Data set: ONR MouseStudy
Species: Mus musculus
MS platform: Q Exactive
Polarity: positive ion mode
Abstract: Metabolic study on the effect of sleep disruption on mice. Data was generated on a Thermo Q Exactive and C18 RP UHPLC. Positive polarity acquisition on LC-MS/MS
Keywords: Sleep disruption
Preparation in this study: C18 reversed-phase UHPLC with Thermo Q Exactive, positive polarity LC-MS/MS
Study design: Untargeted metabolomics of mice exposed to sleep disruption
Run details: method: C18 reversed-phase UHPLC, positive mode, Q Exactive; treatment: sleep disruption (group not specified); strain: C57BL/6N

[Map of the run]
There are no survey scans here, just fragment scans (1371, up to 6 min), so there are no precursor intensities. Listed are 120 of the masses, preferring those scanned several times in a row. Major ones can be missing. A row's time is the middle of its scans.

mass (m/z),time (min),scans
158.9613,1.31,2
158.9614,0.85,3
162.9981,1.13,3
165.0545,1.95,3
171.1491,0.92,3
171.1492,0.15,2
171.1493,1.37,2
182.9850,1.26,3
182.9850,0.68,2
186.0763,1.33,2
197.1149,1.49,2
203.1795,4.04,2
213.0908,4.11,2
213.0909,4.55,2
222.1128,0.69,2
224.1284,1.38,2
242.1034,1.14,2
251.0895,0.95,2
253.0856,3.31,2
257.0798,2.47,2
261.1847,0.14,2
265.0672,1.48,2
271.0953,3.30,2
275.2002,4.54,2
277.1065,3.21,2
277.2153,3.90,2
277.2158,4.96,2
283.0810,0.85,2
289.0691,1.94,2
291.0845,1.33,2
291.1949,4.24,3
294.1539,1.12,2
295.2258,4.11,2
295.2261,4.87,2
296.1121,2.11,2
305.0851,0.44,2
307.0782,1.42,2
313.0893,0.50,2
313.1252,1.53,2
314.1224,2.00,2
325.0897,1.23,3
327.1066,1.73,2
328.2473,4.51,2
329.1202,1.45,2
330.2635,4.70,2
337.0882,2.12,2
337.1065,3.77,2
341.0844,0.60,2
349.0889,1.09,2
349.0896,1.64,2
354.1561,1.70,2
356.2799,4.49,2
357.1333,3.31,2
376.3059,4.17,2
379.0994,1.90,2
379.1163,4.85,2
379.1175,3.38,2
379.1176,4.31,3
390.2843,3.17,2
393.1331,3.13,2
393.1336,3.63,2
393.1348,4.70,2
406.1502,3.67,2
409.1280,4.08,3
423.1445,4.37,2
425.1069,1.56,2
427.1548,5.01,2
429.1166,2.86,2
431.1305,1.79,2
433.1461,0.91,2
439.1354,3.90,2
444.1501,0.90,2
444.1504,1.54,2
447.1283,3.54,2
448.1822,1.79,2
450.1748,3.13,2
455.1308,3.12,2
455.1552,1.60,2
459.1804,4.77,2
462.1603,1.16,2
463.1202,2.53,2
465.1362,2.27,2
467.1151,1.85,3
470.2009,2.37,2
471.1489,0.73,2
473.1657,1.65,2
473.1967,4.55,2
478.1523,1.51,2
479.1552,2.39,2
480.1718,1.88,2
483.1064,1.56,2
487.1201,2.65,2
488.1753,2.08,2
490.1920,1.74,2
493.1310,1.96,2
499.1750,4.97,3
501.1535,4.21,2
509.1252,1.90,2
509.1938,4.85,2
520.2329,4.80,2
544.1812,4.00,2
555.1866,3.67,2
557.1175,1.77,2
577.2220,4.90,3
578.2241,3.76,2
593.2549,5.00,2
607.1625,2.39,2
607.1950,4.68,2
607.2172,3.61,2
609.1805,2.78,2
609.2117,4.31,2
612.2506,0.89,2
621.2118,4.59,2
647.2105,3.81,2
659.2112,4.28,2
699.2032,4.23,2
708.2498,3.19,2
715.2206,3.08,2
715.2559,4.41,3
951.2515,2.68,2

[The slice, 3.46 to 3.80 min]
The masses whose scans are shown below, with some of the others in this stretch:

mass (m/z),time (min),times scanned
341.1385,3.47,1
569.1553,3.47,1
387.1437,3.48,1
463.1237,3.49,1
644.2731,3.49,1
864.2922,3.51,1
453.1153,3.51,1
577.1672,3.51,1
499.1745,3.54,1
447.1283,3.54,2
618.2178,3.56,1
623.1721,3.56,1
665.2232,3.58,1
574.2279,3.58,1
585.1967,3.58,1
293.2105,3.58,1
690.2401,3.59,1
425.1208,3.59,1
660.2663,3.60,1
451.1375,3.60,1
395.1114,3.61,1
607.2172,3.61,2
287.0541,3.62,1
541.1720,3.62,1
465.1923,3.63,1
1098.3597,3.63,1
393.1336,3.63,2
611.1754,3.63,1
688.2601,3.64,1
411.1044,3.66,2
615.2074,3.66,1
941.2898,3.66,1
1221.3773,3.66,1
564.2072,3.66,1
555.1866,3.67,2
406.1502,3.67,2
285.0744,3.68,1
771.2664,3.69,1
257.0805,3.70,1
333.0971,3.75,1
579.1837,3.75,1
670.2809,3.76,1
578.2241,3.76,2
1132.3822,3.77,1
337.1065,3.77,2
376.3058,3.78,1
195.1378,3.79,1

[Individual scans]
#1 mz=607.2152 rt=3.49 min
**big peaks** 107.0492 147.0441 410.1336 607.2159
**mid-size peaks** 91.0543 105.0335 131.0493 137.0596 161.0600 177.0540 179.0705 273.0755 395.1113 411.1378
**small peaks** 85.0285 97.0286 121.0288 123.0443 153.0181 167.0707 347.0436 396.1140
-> Ion C31H36NaO11+, likely [M+Na]+ of C31H36O11; structure open. This scan alone may not settle the call.
Structure candidates for C31H36O11 [M+Na]+, most likely first: buddlenol B, COc1cc(C(O)C(CO)Oc2c(OC)cc(C3Oc4c(OC)cc(C=CCO)cc4C3CO)cc2OC)ccc1O, p=0.20 | Hedyotol C, COc1cc(C(O)C(CO)Oc2c(OC)cc(C3OCC4C(c5ccc(O)c(OC)c5)OCC34)cc2OC)ccc1O, p=0.19 | something else, p=0.61

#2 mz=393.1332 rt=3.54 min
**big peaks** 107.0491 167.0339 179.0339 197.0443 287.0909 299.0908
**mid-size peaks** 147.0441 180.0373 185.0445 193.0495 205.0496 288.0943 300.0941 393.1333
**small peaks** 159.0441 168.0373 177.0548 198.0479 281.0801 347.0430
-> Fragments: 299.0908 C17H15O5+, 179.0339 C9H7O4+. Ion formula C23H21O6+; adduct and structure open. Class: Diarylheptanoids.

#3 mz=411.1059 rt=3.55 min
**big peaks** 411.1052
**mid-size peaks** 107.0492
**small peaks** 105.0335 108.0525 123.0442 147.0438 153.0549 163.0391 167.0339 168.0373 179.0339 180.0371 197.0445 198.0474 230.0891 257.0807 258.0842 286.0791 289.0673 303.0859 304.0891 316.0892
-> Tentative composition C20H20NaO8+. Another ion of the same compound would help confirm this.

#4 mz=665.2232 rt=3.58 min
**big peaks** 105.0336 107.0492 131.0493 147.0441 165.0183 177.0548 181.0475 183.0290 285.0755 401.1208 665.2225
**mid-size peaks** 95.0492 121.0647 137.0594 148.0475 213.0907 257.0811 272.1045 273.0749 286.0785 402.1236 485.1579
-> Mass differences fit C6H12O6 to 485.1579. No formula scored well. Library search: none.

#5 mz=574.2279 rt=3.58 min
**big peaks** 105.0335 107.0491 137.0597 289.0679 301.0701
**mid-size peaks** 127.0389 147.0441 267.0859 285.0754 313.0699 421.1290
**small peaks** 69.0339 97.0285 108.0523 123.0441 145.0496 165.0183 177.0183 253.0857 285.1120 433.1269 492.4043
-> Ion C29H36NO11+, likely [M+NH4]+ of C29H32O11; structure open. This scan alone may not settle the call.
Structure candidates for C29H32O11 [M+NH4]+, most likely first: SP(8-8)S, COc1cc(C(O)C2COC(c3cc(OC)c(O)c(OC)c3)C2COC(=O)c2ccc(O)cc2)cc(OC)c1O, p=0.20 | something else, p=0.80

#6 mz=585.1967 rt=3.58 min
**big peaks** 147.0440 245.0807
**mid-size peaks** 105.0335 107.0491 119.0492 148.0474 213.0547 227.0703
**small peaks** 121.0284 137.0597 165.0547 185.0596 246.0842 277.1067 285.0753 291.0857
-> Assigned ions: 245.0807 C14H13O4+, 213.0547 C13H9O3+. Tentative composition C30H33O12+.

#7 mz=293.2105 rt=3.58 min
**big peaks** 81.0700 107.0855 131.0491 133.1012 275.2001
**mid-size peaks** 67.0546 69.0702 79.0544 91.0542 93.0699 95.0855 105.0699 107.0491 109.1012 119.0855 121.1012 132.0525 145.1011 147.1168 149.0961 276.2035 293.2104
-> Assigned product ions: 275.2001 C18H27O2+, 133.1012 C10H13+, 131.0491 C9H7O+, 119.0855 C9H11+, 107.0855 C8H11+, 81.0700 C6H9+. Ion formula C18H29O3+; adduct and structure open.

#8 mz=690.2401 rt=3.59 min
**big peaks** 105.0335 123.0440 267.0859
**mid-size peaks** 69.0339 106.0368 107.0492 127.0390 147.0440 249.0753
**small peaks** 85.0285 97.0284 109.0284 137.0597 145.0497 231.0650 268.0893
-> Fragments: 123.0440 C7H7O2+, 105.0335 C7H5O+. [M+NH4]+ of C33H36O15; a weak lead is O=C(OCC1OC(Oc2ccccc2C(=O)OCc2ccccc2OC2OC(CO)C(O)C(O)C2O)C(O)C(O)C1O)c1ccccc1 or something close to it.

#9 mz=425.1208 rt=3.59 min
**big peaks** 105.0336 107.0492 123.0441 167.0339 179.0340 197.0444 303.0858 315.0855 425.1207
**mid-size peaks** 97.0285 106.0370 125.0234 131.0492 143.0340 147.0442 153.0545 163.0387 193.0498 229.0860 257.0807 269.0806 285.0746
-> Ranked ion formulas (unconfirmed): C23H21O8+ 0.21; C21H22NaO8+ 0.16. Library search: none.

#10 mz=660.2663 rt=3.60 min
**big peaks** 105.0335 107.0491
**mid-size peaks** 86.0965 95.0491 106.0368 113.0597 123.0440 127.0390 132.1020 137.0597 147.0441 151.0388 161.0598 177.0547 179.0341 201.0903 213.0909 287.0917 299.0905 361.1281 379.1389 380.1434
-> Low-mass fragments fit 86.0965 C5H12N+. Ranked ion formulas (unconfirmed): C33H42NO13+ 0.11. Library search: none.

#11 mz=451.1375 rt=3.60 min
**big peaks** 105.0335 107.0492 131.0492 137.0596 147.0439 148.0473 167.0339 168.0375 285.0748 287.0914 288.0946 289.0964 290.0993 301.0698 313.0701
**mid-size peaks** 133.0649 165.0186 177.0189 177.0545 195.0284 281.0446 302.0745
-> Fragments: 301.0698 C16H13O6+, 137.0596 C8H9O2+, 107.0492 C7H7O+, 105.0335 C7H5O+. Tentative composition C25H23O8+.

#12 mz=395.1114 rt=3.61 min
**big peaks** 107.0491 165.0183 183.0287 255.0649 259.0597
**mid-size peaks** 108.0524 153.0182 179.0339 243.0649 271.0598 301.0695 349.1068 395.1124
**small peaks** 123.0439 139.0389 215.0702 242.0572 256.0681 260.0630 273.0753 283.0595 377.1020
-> Peaks explained: 259.0597 C14H11O5+, 255.0649 C15H11O4+, 243.0649 C14H11O4+, 183.0287 C8H7O5+, 165.0183 C8H5O4+, 107.0491 C7H7O+. Ion C22H19O7+, likely [M+H]+ of C22H18O7; structure open. Class: Diarylheptanoids.

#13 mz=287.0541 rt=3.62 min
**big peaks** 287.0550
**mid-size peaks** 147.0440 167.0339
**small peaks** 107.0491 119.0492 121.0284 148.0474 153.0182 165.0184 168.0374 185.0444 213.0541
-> Ion formula C15H11O6+; adduct and structure open.

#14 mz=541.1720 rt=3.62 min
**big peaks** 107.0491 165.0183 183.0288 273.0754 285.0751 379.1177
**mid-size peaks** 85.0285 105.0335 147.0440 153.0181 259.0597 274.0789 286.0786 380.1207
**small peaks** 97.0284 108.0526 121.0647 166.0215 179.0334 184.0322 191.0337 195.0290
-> Fragments: 285.0751 C16H13O5+, 273.0754 C15H13O5+, 165.0183 C8H5O4+. Ion C28H29O11+, likely [M+H]+ of C28H28O11; structure open. Class: Flavonoids.

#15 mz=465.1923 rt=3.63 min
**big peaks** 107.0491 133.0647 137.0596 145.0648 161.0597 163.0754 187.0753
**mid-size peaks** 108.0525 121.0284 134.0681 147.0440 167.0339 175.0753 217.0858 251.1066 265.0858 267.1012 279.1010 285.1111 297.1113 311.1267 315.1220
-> Ranked ion formulas (unconfirmed): C27H29O7+ 0.22. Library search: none.

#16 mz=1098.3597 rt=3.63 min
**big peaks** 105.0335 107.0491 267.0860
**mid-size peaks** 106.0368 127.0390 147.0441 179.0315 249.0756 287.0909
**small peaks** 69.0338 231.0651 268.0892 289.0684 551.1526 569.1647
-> Ion C56H60NO22+, likely [2M+NH4]+ of C28H28O11; structure open. Class: Flavonoids. Another ion of the same compound would help confirm this.

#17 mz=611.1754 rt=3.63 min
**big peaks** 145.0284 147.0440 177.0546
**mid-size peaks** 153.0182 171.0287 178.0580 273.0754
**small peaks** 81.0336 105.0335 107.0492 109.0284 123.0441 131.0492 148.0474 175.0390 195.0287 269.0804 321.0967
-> Fragment formulas: 273.0754 C15H13O5+, 177.0546 C10H9O3+, 153.0182 C7H5O4+, 145.0284 C9H5O2+. Ion formula C31H31O13+; adduct and structure open. Class: Flavonoids.

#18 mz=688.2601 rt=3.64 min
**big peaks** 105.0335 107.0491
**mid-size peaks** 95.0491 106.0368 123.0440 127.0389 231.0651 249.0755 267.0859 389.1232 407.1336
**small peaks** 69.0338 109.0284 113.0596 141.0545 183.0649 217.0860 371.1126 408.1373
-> Ranked ion formulas (unconfirmed): C34H42NO14+ 0.16. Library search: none.

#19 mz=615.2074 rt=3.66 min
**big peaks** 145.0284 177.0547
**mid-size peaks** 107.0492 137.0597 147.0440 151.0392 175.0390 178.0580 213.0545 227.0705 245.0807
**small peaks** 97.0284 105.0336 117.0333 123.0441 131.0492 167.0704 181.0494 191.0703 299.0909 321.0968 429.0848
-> Fragment formulas: 245.0807 C14H13O4+, 213.0545 C13H9O3+, 177.0547 C10H9O3+, 175.0390 C10H7O3+, 145.0284 C9H5O2+, 107.0492 C7H7O+. Ion formula C31H35O13+; adduct and structure open.

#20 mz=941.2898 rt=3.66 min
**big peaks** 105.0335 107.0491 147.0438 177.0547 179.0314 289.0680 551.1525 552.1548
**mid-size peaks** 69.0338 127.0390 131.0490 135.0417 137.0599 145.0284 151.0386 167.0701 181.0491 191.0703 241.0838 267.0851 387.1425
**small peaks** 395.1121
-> Assigned ions: 551.1525 C29H27O11+, 177.0547 C10H9O3+, 107.0491 C7H7O+, 105.0335 C7H5O+. Tentative composition C42H53O24+.

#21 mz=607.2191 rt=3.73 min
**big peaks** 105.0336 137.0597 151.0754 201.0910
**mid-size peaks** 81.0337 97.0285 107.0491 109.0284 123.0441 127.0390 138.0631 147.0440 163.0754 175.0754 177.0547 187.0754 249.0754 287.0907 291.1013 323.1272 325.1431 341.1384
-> Ranked ion formulas (unconfirmed): C26H39O16+ 0.12. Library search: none.

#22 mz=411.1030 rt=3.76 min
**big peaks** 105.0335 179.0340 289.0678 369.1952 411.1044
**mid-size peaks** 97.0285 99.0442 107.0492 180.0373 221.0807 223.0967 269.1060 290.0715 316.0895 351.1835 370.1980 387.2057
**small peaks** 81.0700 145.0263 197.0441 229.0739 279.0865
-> Assigned product ions: 289.0678 C13H14NaO6+, 105.0335 C7H5O+. Tentative composition C20H20NaO8+.

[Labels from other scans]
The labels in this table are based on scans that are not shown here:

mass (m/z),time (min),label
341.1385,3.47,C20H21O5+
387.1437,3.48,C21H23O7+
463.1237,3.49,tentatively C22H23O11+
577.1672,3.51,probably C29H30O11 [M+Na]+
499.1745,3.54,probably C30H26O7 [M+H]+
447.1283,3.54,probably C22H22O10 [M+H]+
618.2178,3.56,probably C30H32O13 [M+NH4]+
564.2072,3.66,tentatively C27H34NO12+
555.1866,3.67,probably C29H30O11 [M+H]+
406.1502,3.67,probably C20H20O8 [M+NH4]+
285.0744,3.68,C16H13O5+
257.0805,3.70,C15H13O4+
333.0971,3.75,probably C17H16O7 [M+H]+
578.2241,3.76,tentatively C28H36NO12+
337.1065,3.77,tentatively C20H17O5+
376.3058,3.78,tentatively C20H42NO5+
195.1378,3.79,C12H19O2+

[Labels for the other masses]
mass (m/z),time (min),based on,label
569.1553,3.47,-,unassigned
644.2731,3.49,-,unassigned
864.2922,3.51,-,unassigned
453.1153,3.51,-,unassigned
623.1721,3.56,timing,probably [M+Na]+ of the molecule that gives 618.2178 (C30H32O13)
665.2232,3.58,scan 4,unassigned
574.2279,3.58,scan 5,probably C29H32O11 [M+NH4]+
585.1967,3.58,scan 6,tentatively C30H33O12+
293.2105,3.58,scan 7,C18H29O3+
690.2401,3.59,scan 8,"tentatively O=C(OCC1OC(Oc2ccccc2C(=O)OCc2ccccc2OC2OC(CO)C(O)C(O)C2O)C(O)C(O)C1O)c1ccccc1 or an isomer, C33H36O15 [M+NH4]+"
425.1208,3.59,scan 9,unassigned
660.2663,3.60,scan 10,unassigned
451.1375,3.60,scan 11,tentatively C25H23O8+
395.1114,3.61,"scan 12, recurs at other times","probably C22H18O7 [M+H]+ (perhaps background, or a peak's tail)"
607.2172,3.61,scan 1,probably C31H36O11 [M+Na]+
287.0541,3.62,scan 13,C15H11O6+
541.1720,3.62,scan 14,probably C28H28O11 [M+H]+
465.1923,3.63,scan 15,unassigned
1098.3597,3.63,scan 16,probably C28H28O11 [2M+NH4]+
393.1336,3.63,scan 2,C23H21O6+
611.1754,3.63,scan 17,C31H31O13+
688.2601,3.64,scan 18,unassigned
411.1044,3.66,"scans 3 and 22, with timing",probably [M+Na]+ of the molecule that gives 406.1502 (C20H20O8)
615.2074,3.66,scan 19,C31H35O13+
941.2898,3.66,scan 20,tentatively C42H53O24+
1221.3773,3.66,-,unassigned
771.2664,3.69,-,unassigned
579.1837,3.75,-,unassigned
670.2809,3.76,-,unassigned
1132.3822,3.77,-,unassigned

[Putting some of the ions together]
- At 3.56 min, 2 masses probably come from one molecule, C30H32O13: 618.2178 [M+NH4]+ and 623.1721 [M+Na]+.
- At 3.67 min, 2 masses probably come from one molecule, C20H20O8: 406.1502 [M+NH4]+ and 411.1044 [M+Na]+.